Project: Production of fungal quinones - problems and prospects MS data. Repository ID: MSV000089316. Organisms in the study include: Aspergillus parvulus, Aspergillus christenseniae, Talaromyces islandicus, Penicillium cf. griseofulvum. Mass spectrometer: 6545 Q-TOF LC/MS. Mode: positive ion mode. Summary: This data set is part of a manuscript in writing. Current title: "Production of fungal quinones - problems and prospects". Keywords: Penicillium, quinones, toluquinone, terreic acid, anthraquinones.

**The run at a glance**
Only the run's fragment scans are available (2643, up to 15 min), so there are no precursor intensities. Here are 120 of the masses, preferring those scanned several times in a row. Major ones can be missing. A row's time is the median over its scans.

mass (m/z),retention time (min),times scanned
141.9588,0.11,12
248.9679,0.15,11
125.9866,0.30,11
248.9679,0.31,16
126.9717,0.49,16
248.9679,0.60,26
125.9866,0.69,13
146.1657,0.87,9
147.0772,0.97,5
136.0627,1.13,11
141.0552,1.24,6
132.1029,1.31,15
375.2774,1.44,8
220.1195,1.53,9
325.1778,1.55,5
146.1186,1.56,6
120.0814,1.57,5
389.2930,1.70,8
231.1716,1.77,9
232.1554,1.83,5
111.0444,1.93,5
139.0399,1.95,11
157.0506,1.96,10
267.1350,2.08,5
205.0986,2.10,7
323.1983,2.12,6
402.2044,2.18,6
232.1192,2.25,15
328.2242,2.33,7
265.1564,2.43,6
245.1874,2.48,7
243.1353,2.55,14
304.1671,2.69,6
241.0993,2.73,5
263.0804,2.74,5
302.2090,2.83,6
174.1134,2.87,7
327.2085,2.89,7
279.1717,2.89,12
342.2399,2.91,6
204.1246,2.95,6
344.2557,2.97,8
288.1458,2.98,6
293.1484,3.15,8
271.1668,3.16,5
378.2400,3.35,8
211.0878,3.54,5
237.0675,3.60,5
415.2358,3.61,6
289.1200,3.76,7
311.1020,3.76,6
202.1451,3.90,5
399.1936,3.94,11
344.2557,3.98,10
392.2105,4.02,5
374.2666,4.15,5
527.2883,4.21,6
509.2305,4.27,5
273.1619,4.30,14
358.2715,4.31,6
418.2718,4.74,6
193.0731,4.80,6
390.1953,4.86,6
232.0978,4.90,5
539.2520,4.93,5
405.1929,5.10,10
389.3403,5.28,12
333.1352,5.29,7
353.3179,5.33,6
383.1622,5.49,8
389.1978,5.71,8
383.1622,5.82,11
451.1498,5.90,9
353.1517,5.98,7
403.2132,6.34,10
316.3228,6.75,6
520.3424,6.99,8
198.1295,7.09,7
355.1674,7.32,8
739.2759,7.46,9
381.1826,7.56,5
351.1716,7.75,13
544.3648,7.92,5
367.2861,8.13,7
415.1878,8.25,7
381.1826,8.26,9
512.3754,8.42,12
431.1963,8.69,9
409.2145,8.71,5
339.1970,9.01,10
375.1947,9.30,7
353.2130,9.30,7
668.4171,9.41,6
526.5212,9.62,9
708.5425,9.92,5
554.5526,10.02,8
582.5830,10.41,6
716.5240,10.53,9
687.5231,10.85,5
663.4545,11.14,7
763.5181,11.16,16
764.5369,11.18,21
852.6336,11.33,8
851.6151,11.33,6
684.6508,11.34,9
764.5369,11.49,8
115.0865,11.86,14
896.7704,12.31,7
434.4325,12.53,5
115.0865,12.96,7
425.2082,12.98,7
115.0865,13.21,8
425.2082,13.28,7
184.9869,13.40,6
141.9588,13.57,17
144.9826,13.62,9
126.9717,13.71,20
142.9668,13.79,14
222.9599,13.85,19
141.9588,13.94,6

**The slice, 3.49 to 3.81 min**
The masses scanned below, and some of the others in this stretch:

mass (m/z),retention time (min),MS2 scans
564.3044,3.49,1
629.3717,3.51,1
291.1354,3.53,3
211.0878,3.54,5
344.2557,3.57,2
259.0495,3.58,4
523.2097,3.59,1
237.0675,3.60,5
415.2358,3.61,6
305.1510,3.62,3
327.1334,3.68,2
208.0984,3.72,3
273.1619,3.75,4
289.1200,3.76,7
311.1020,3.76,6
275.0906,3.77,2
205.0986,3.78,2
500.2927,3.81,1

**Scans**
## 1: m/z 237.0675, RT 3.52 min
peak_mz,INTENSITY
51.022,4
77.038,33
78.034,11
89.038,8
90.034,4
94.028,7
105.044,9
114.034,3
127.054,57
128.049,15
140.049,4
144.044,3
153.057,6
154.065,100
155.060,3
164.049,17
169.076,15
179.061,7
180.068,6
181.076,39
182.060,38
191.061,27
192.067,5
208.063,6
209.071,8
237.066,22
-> Ion formula C14H9N2O2+; adduct and structure open.
Peak formulas, by exact mass:
51.022: C4H3+
77.038: C6H5+
78.034: C5H4N+
89.038: C7H5+
90.034: C6H4N+
94.028: C5H4NO+
105.044: C6H5N2+
127.054: C10H7+
128.049: C9H6N+
140.049: C10H6N+ loss of C4H3NO2
154.065: C11H8N+ loss of C3HNO2
179.061: C12H7N2+ loss of C2H2O2
181.076: C12H9N2+ loss of C2O2
182.060: C12H8NO+ loss of C2HNO
191.061: C13H7N2+ loss of CH2O2
209.071: C13H9N2O+ loss of CO
237.066: precursor

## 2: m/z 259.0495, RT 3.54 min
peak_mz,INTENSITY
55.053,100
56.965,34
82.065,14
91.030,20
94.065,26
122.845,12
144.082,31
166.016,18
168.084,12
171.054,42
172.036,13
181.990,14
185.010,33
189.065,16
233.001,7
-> Ion formula C14H8N2NaO2+; adduct and structure open. This ion alone may not settle the call.

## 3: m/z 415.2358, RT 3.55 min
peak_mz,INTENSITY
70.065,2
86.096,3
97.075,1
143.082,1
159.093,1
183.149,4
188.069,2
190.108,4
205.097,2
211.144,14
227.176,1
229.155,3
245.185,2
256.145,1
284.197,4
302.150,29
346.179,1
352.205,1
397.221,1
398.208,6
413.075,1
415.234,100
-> Tentatively CC(C)CC(N)C(=O)N1CCCC1C(=O)NC(Cc1c[nH]c2ccccc12)C(=O)O or a related isomer (C22H30N4O4, [M+H]+). Likely class: Carboxylic acids and derivatives.
Possible structures for C22H30N4O4 [M+H]+ (probability):
CC(C)CC(N)C(=O)N1CCCC1C(=O)NC(Cc1c[nH]c2ccccc12)C(=O)O (16%)
none of these (84%)
Peak formulas, by exact mass:
70.065: C4H8N+
86.096: C5H12N+
183.149: C10H19N2O+
190.108: C8H16NO4+
205.097: C11H13N2O2+
211.144: C11H19N2O2+
229.155: C11H21N2O3+
245.185: C12H25N2O3+
284.197: C14H26N3O3+
302.150: C16H20N3O3+
398.208: C22H28N3O4+ loss of NH3
415.234: precursor

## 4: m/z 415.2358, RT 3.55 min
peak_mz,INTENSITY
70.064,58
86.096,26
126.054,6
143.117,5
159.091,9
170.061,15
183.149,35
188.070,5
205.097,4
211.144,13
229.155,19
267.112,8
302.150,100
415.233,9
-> Likely formula C22H30N4O4 ([M+H]+, ion C22H31N4O4+). Likely class: Carboxylic acids and derivatives.
Possible structures for C22H30N4O4 [M+H]+ (probability):
CC(C)CC(N)C(=O)N1CCCC1C(=O)NC(Cc1c[nH]c2ccccc12)C(=O)O (17%)
CCC(C)C(N)C(=O)N1CCCC1C(=O)NC(Cc1c[nH]c2ccccc12)C(=O)O (6%)
none of these (77%)
Peak formulas, by exact mass:
70.064: C4H8N+
86.096: C5H12N+
143.117: C7H15N2O+
159.091: C10H11N2+
170.061: C11H8NO+
183.149: C10H19N2O+
188.070: C11H10NO2+
205.097: C11H13N2O2+
211.144: C11H19N2O2+
229.155: C11H21N2O3+
267.112: C16H15N2O2+
302.150: C16H20N3O3+
415.233: precursor

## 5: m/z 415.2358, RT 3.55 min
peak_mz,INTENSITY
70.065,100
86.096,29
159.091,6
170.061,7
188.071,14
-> Likely formula C22H30N4O4 ([M+H]+, ion C22H31N4O4+). Likely class: Carboxylic acids and derivatives.
Possible structures for C22H30N4O4 [M+H]+ (probability):
CC(C)CC(N)C(=O)N1CCCC1C(=O)NC(Cc1c[nH]c2ccccc12)C(=O)O (17%)
CCC(C)C(N)C(=O)N1CCCC1C(=O)NC(Cc1c[nH]c2ccccc12)C(=O)O (6%)
none of these (77%)
Peak formulas, by exact mass:
70.065: C4H8N+
86.096: C5H12N+
159.091: C10H11N2+
188.071: C11H10NO2+

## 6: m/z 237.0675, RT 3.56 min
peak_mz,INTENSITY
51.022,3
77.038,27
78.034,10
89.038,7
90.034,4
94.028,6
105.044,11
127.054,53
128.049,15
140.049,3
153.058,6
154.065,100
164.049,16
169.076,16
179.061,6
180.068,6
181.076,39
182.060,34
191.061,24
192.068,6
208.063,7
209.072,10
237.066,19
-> Ion formula C14H9N2O2+; adduct and structure open.
Peak formulas, by exact mass:
77.038: C6H5+
78.034: C5H4N+
89.038: C7H5+
94.028: C5H4NO+
105.044: C6H5N2+
127.054: C10H7+
128.049: C9H6N+
154.065: C11H8N+ loss of C3HNO2
179.061: C12H7N2+ loss of C2H2O2
181.076: C12H9N2+ loss of C2O2
182.060: C12H8NO+ loss of C2HNO
191.061: C13H7N2+ loss of CH2O2
209.072: C13H9N2O+ loss of CO
237.066: precursor

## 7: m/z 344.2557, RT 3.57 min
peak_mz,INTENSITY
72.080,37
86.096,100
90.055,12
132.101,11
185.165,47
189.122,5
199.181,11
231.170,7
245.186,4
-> Likely formula C17H33N3O4 ([M+H]+, ion C17H34N3O4+). Likely class: Polypeptides.
Possible structures for C17H33N3O4 [M+H]+ (probability):
Val-Ile-Ile, CCC(C)C(NC(=O)C(NC(=O)C(N)C(C)C)C(C)CC)C(=O)O (6%)
Val-Ile-Leu, CCC(C)C(NC(=O)C(N)C(C)C)C(=O)NC(CC(C)C)C(=O)O (4%)
Val-Leu-Ile, CCC(C)C(NC(=O)C(CC(C)C)NC(=O)C(N)C(C)C)C(=O)O (3%)
none of these (87%)
Peak formulas, by exact mass:
72.080: C4H10N+
86.096: C5H12N+
90.055: C3H8NO2+
132.101: C6H14NO2+
185.165: C10H21N2O+
189.122: C8H17N2O3+
199.181: C11H23N2O+
231.170: C11H23N2O3+

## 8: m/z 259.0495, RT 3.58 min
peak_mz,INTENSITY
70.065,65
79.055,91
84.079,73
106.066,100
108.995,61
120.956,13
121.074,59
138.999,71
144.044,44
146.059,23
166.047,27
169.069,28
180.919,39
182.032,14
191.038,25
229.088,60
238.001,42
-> Ion formula C14H8N2NaO2+; adduct and structure open. This ion alone may not settle the call. Much of the strong signal is not assigned to this ion.

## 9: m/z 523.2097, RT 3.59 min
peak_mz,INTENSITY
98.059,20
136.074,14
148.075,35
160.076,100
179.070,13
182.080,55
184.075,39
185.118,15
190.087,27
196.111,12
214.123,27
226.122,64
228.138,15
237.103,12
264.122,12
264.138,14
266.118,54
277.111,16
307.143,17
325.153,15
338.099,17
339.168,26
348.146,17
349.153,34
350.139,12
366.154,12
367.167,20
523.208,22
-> No confident formula. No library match.

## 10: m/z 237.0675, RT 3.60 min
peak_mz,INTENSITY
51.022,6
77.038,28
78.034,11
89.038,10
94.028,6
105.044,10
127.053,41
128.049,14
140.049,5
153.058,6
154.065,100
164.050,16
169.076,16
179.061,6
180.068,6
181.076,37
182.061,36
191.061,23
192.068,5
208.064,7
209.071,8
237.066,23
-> Ion formula C14H9N2O2+; adduct and structure open.
Peak formulas, by exact mass:
51.022: C4H3+
77.038: C6H5+
78.034: C5H4N+
89.038: C7H5+
94.028: C5H4NO+
105.044: C6H5N2+
127.053: C10H7+
128.049: C9H6N+
140.049: C10H6N+ loss of C4H3NO2
154.065: C11H8N+ loss of C3HNO2
179.061: C12H7N2+ loss of C2H2O2
181.076: C12H9N2+ loss of C2O2
182.061: C12H8NO+ loss of C2HNO
191.061: C13H7N2+ loss of CH2O2
209.071: C13H9N2O+ loss of CO
237.066: precursor

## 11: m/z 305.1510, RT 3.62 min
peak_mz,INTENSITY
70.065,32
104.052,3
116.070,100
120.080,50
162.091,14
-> Likely CC(=O)NC(Cc1ccccc1)C(=O)N1CCCC1C(=O)O or a close isomer (C16H20N2O4, [M+H]+). Likely class: Carboxylic acids and derivatives.
Peak formulas, by exact mass:
70.065: C4H8N+
116.070: C5H10NO2+
120.080: C8H10N+
162.091: C10H12NO+

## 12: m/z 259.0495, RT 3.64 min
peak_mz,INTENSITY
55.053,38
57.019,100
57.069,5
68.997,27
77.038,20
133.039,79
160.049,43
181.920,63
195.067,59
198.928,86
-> Ion formula C14H8N2NaO2+; adduct and structure open. This ion alone may not settle the call.

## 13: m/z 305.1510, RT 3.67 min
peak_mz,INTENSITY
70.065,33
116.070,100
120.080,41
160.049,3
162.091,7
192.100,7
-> Likely CC(=O)NC(Cc1ccccc1)C(=O)N1CCCC1C(=O)O or a close isomer (C16H20N2O4, [M+H]+). Likely class: Carboxylic acids and derivatives.
Peak formulas, by exact mass:
70.065: C4H8N+
116.070: C5H10NO2+
120.080: C8H10N+
162.091: C10H12NO+
192.100: C11H14NO2+

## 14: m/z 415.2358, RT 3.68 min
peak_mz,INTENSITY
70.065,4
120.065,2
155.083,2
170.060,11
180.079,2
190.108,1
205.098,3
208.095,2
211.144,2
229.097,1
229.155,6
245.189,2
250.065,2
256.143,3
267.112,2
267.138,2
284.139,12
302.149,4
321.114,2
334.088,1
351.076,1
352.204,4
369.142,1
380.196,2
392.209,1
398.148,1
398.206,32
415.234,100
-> Tentative composition C22H31N4O4+.
Peak formulas, by exact mass:
70.065: C4H8N+
120.065: C4H10NO3+
170.060: C11H8NO+
180.079: C13H10N+
205.098: C11H13N2O2+
211.144: C11H19N2O2+
229.097: C13H13N2O2+
229.155: C11H21N2O3+
245.189: C17H25O+
256.143: C15H18N3O+
267.112: C16H15N2O2+
267.138: C18H19O2+
284.139: C16H18N3O2+
302.149: C16H20N3O3+
380.196: C22H26N3O3+ loss of H2O + NH3
398.206: C22H28N3O4+ loss of NH3
415.234: precursor

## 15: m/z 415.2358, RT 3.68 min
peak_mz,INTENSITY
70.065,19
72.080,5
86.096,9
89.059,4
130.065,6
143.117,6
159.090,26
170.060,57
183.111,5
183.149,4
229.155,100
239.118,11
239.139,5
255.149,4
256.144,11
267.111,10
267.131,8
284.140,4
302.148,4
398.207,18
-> Tentatively CCC(C)C(NC(=O)C1CCCN1C(=O)C(N)Cc1c[nH]c2ccccc12)C(=O)O or a related isomer (C22H30N4O4, [M+H]+).
Possible structures for C22H30N4O4 [M+H]+ (probability):
CCC(C)C(NC(=O)C1CCCN1C(=O)C(N)Cc1c[nH]c2ccccc12)C(=O)O (10%)
CC(C)CC(NC(=O)C1CCCN1C(=O)C(N)Cc1c[nH]c2ccccc12)C(=O)O (6%)
none of these (84%)
Peak formulas, by exact mass:
70.065: C4H8N+
72.080: C4H10N+
86.096: C5H12N+
130.065: C9H8N+
143.117: C7H15N2O+
159.090: C10H11N2+
170.060: C11H8NO+
183.111: C9H15N2O2+
229.155: C11H21N2O3+
239.118: C15H15N2O+
239.139: C12H19N2O3+
256.144: C15H18N3O+
267.111: C16H15N2O2+
267.131: C13H19N2O4+
302.148: C16H20N3O3+
398.207: C22H28N3O4+ loss of NH3

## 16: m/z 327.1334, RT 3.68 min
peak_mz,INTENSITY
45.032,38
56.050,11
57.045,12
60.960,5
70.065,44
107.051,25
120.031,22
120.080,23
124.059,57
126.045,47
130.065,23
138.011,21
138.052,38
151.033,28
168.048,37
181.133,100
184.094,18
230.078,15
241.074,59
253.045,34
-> Comes out with scan 11, and together they fit one molecule, C16H20N2O4, as [M+H]+ there and [M+Na]+ here. So this ion is probably C16H20N2NaO4+.
Peak formulas, by exact mass:
56.050: C3H6N+
57.045: C2H5N2+
70.065: C4H8N+
120.031: C6H4N2O+•
120.080: C8H10N+
126.045: C10H6+•
130.065: C9H8N+
138.052: C5H9NNaO2+
181.133: C10H17N2O+
184.094: C7H15NNaO3+
230.078: C11H13NNaO3+ loss of C5H7NO
253.045: C13H10NaO4+ loss of C3H10N2

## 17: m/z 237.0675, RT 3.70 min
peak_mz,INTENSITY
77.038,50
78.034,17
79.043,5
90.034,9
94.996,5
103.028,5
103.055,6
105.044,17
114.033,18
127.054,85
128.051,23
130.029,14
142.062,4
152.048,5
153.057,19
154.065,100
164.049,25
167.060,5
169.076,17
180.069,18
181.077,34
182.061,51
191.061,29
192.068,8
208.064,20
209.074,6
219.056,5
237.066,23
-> Ion formula C14H9N2O2+; adduct and structure open.
Peak formulas, by exact mass:
77.038: C6H5+
78.034: C5H4N+
90.034: C6H4N+
105.044: C6H5N2+
127.054: C10H7+
152.048: C11H6N+ loss of C3H3NO2
153.057: C11H7N+•
154.065: C11H8N+ loss of C3HNO2
167.060: C11H7N2+ loss of C3H2O2
180.069: C12H8N2+•
181.077: C12H9N2+ loss of C2O2
182.061: C12H8NO+ loss of C2HNO
191.061: C13H7N2+ loss of CH2O2
208.064: C13H8N2O+•
237.066: precursor

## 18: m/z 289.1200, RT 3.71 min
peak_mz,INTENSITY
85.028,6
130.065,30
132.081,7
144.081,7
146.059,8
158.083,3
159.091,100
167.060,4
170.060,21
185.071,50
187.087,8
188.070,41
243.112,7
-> Likely 3-(1H-indol-3-yl)-2-(3-oxobutanoylamino)propanoic acid, CC(=O)CC(=O)NC(Cc1c[nH]c2ccccc12)C(=O)O (C15H16N2O4, [M+H]+). Likely class: Carboxylic acids and derivatives.
Possible structures for C15H16N2O4 [M+H]+ (probability):
3-(1H-indol-3-yl)-2-(3-oxobutanoylamino)propanoic acid, CC(=O)CC(=O)NC(Cc1c[nH]c2ccccc12)C(=O)O (75%)
none of these (25%)
Peak formulas, by exact mass:
85.028: C4H5O2+
130.065: C9H8N+ indolylmethyl (quinolinium)
132.081: C9H10N+
144.081: C10H10N+
146.059: C9H8NO+
159.091: C10H11N2+ tryptophan immonium
170.060: C11H8NO+
185.071: C11H9N2O+
187.087: C11H11N2O+
188.070: C11H10NO2+
243.112: C14H15N2O2+ loss of CH2O2

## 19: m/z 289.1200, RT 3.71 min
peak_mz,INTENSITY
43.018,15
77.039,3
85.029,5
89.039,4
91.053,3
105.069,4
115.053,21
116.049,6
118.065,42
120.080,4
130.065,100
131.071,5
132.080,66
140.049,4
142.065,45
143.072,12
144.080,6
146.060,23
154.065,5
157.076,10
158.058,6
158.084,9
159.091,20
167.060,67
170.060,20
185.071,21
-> Likely 3-(1H-indol-3-yl)-2-(3-oxobutanoylamino)propanoic acid, CC(=O)CC(=O)NC(Cc1c[nH]c2ccccc12)C(=O)O (C15H16N2O4, [M+H]+). Likely class: Carboxylic acids and derivatives.
Possible structures for C15H16N2O4 [M+H]+ (probability):
3-(1H-indol-3-yl)-2-(3-oxobutanoylamino)propanoic acid, CC(=O)CC(=O)NC(Cc1c[nH]c2ccccc12)C(=O)O (73%)
none of these (27%)
Peak formulas, by exact mass:
43.018: C2H3O+
85.029: C4H5O2+
105.069: C8H9+
115.053: C9H7+
116.049: C8H6N+
118.065: C8H8N+
120.080: C8H10N+
130.065: C9H8N+ indolylmethyl (quinolinium)
132.080: C9H10N+
140.049: C10H6N+
142.065: C10H8N+
143.072: C10H9N+•
144.080: C10H10N+
146.060: C9H8NO+
154.065: C11H8N+
157.076: C10H9N2+
158.058: C10H8NO+
159.091: C10H11N2+ tryptophan immonium
167.060: C11H7N2+
170.060: C11H8NO+
185.071: C11H9N2O+

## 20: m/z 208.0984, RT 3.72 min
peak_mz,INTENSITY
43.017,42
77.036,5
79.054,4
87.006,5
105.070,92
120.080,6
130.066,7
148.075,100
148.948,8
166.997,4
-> Likely formula C11H13NO3 ([M+H]+, ion C11H14NO3+).
Possible structures for C11H13NO3 [M+H]+ (probability):
methyl 2-oxo-2-(2-phenylethylamino)acetate, COC(=O)C(=O)NCCc1ccccc1 (22%)
3-oxo-3-(2-phenylethylamino)propanoic acid, O=C(O)CC(=O)NCCc1ccccc1 (in silico) (14%)
none of these (64%)
Peak formulas, by exact mass:
43.017: C2H3O+
87.006: C3H3O3+
105.070: C8H9+
120.080: C8H10N+ loss of C3H4O3
148.075: C9H10NO+ loss of C2H4O2

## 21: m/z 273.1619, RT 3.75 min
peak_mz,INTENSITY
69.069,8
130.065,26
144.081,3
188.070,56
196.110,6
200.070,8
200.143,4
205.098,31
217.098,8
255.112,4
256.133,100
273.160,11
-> Likely formula C16H20N2O2 ([M+H]+, ion C16H21N2O2+). Likely class: Indoles and derivatives.
Possible structures for C16H20N2O2 [M+H]+ (probability):
CC(C)=CCc1cccc2[nH]cc(CC(N)C(=O)O)c12 (20%)
R-n-dmat, C=CC(C)(C)n1cc(CC(N)C(=O)O)c2ccccc21 (12%)
2-amino-3-[1-(3-methylbut-2-enyl)indol-3-yl]propanoic acid, CC(C)=CCn1cc(CC(N)C(=O)O)c2ccccc21 (4%)
7-(3-methylbut-2-enyl)-tryptophan, CC(C)=CCc1cccc2c(CC(N)C(=O)O)c[nH]c12 (4%)
CC(C)=CCc1ccc2c(CC(N)C(=O)O)c[nH]c2c1 (4%)
none of these (56%)
Peak formulas, by exact mass:
69.069: C5H9+
130.065: C9H8N+
188.070: C11H10NO2+ loss of C5H11N
196.110: C14H14N+ loss of C2H7NO2
200.070: C12H10NO2+ loss of C4H11N
205.098: C11H13N2O2+ loss of C5H8
217.098: C12H13N2O2+ loss of C4H8
256.133: C16H18NO2+ loss of NH3
273.160: precursor

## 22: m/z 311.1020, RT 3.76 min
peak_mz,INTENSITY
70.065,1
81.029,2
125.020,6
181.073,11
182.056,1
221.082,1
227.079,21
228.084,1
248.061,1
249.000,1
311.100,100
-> Elutes with scan 18, and together they fit one molecule, C15H16N2O4, as [M+H]+ there and [M+Na]+ here. The ion is then C15H16N2NaO4+.
Possible structures for C15H16N2O4 [M+Na]+ (probability):
3-(1H-indol-3-yl)-2-(3-oxobutanoylamino)propanoic acid, CC(=O)CC(=O)NC(Cc1c[nH]c2ccccc12)C(=O)O (50%)
3-(1H-indol-3-yl)-2-(4-oxobutanoylamino)propanoic acid, O=CCCC(=O)NC(Cc1c[nH]c2ccccc12)C(=O)O (19%)
none of these (31%)
Peak formulas, by exact mass:
70.065: C4H8N+
125.020: C4H6NaO3+
181.073: C10H10N2Na+
182.056: C10H9NNaO+
227.079: C11H12N2NaO2+ loss of C4H4O2
311.100: precursor

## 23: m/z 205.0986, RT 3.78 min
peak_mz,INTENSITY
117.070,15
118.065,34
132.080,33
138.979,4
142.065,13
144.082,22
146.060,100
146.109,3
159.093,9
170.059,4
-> Ion formula C11H13N2O2+; adduct and structure open. A better scan would help confirm this.
Peak formulas, by exact mass:
117.070: C9H9+ loss of C2H4N2O2
118.065: C8H8N+ loss of C3H5NO2
132.080: C9H10N+ loss of C2H3NO2
142.065: C10H8N+ loss of CH5NO2
146.060: C9H8NO+ loss of C2H5NO

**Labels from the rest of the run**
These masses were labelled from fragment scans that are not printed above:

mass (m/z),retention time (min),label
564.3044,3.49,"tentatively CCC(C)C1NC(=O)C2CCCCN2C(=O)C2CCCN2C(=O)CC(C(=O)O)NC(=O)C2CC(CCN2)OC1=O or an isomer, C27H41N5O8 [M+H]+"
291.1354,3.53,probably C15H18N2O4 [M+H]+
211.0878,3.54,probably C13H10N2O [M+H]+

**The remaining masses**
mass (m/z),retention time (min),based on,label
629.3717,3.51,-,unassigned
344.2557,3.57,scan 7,probably C17H33N3O4 [M+H]+
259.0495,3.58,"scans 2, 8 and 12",probably C14H8N2NaO2+
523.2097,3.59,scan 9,unassigned
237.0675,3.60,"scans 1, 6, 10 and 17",C14H9N2O2+
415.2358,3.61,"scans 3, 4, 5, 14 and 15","tentatively CC(C)CC(N)C(=O)N1CCCC1C(=O)NC(Cc1c[nH]c2ccccc12)C(=O)O or an isomer, C22H30N4O4 [M+H]+"
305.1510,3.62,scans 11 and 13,"likely CC(=O)NC(Cc1ccccc1)C(=O)N1CCCC1C(=O)O or an isomer, C16H20N2O4 [M+H]+"
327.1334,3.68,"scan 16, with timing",probably [M+Na]+ of the molecule that gives 305.1510 (likely CC(=O)NC(Cc1ccccc1)C(=O)N1CCCC1C(=O)O or an isomer)
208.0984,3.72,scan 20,probably C11H13NO3 [M+H]+
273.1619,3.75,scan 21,probably C16H20N2O2 [M+H]+
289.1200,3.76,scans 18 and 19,"likely 3-(1H-indol-3-yl)-2-(3-oxobutanoylamino)propanoic acid, C15H16N2O4 [M+H]+"
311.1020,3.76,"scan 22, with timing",probably [M+Na]+ of the molecule that gives 289.1200 (C15H16N2O4)
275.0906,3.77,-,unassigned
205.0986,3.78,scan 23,probably C11H13N2O2+
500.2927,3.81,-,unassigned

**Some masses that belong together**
- At 3.62 min, 2 masses probably come from one molecule, likely CC(=O)NC(Cc1ccccc1)C(=O)N1CCCC1C(=O)O or an isomer (C16H20N2O4): 305.1510 [M+H]+ and 327.1334 [M+Na]+.
- At 3.76 min, 2 masses probably come from one molecule, likely 3-(1H-indol-3-yl)-2-(3-oxobutanoylamino)propanoic acid (C15H16N2O4): 289.1200 [M+H]+ and 311.1020 [M+Na]+.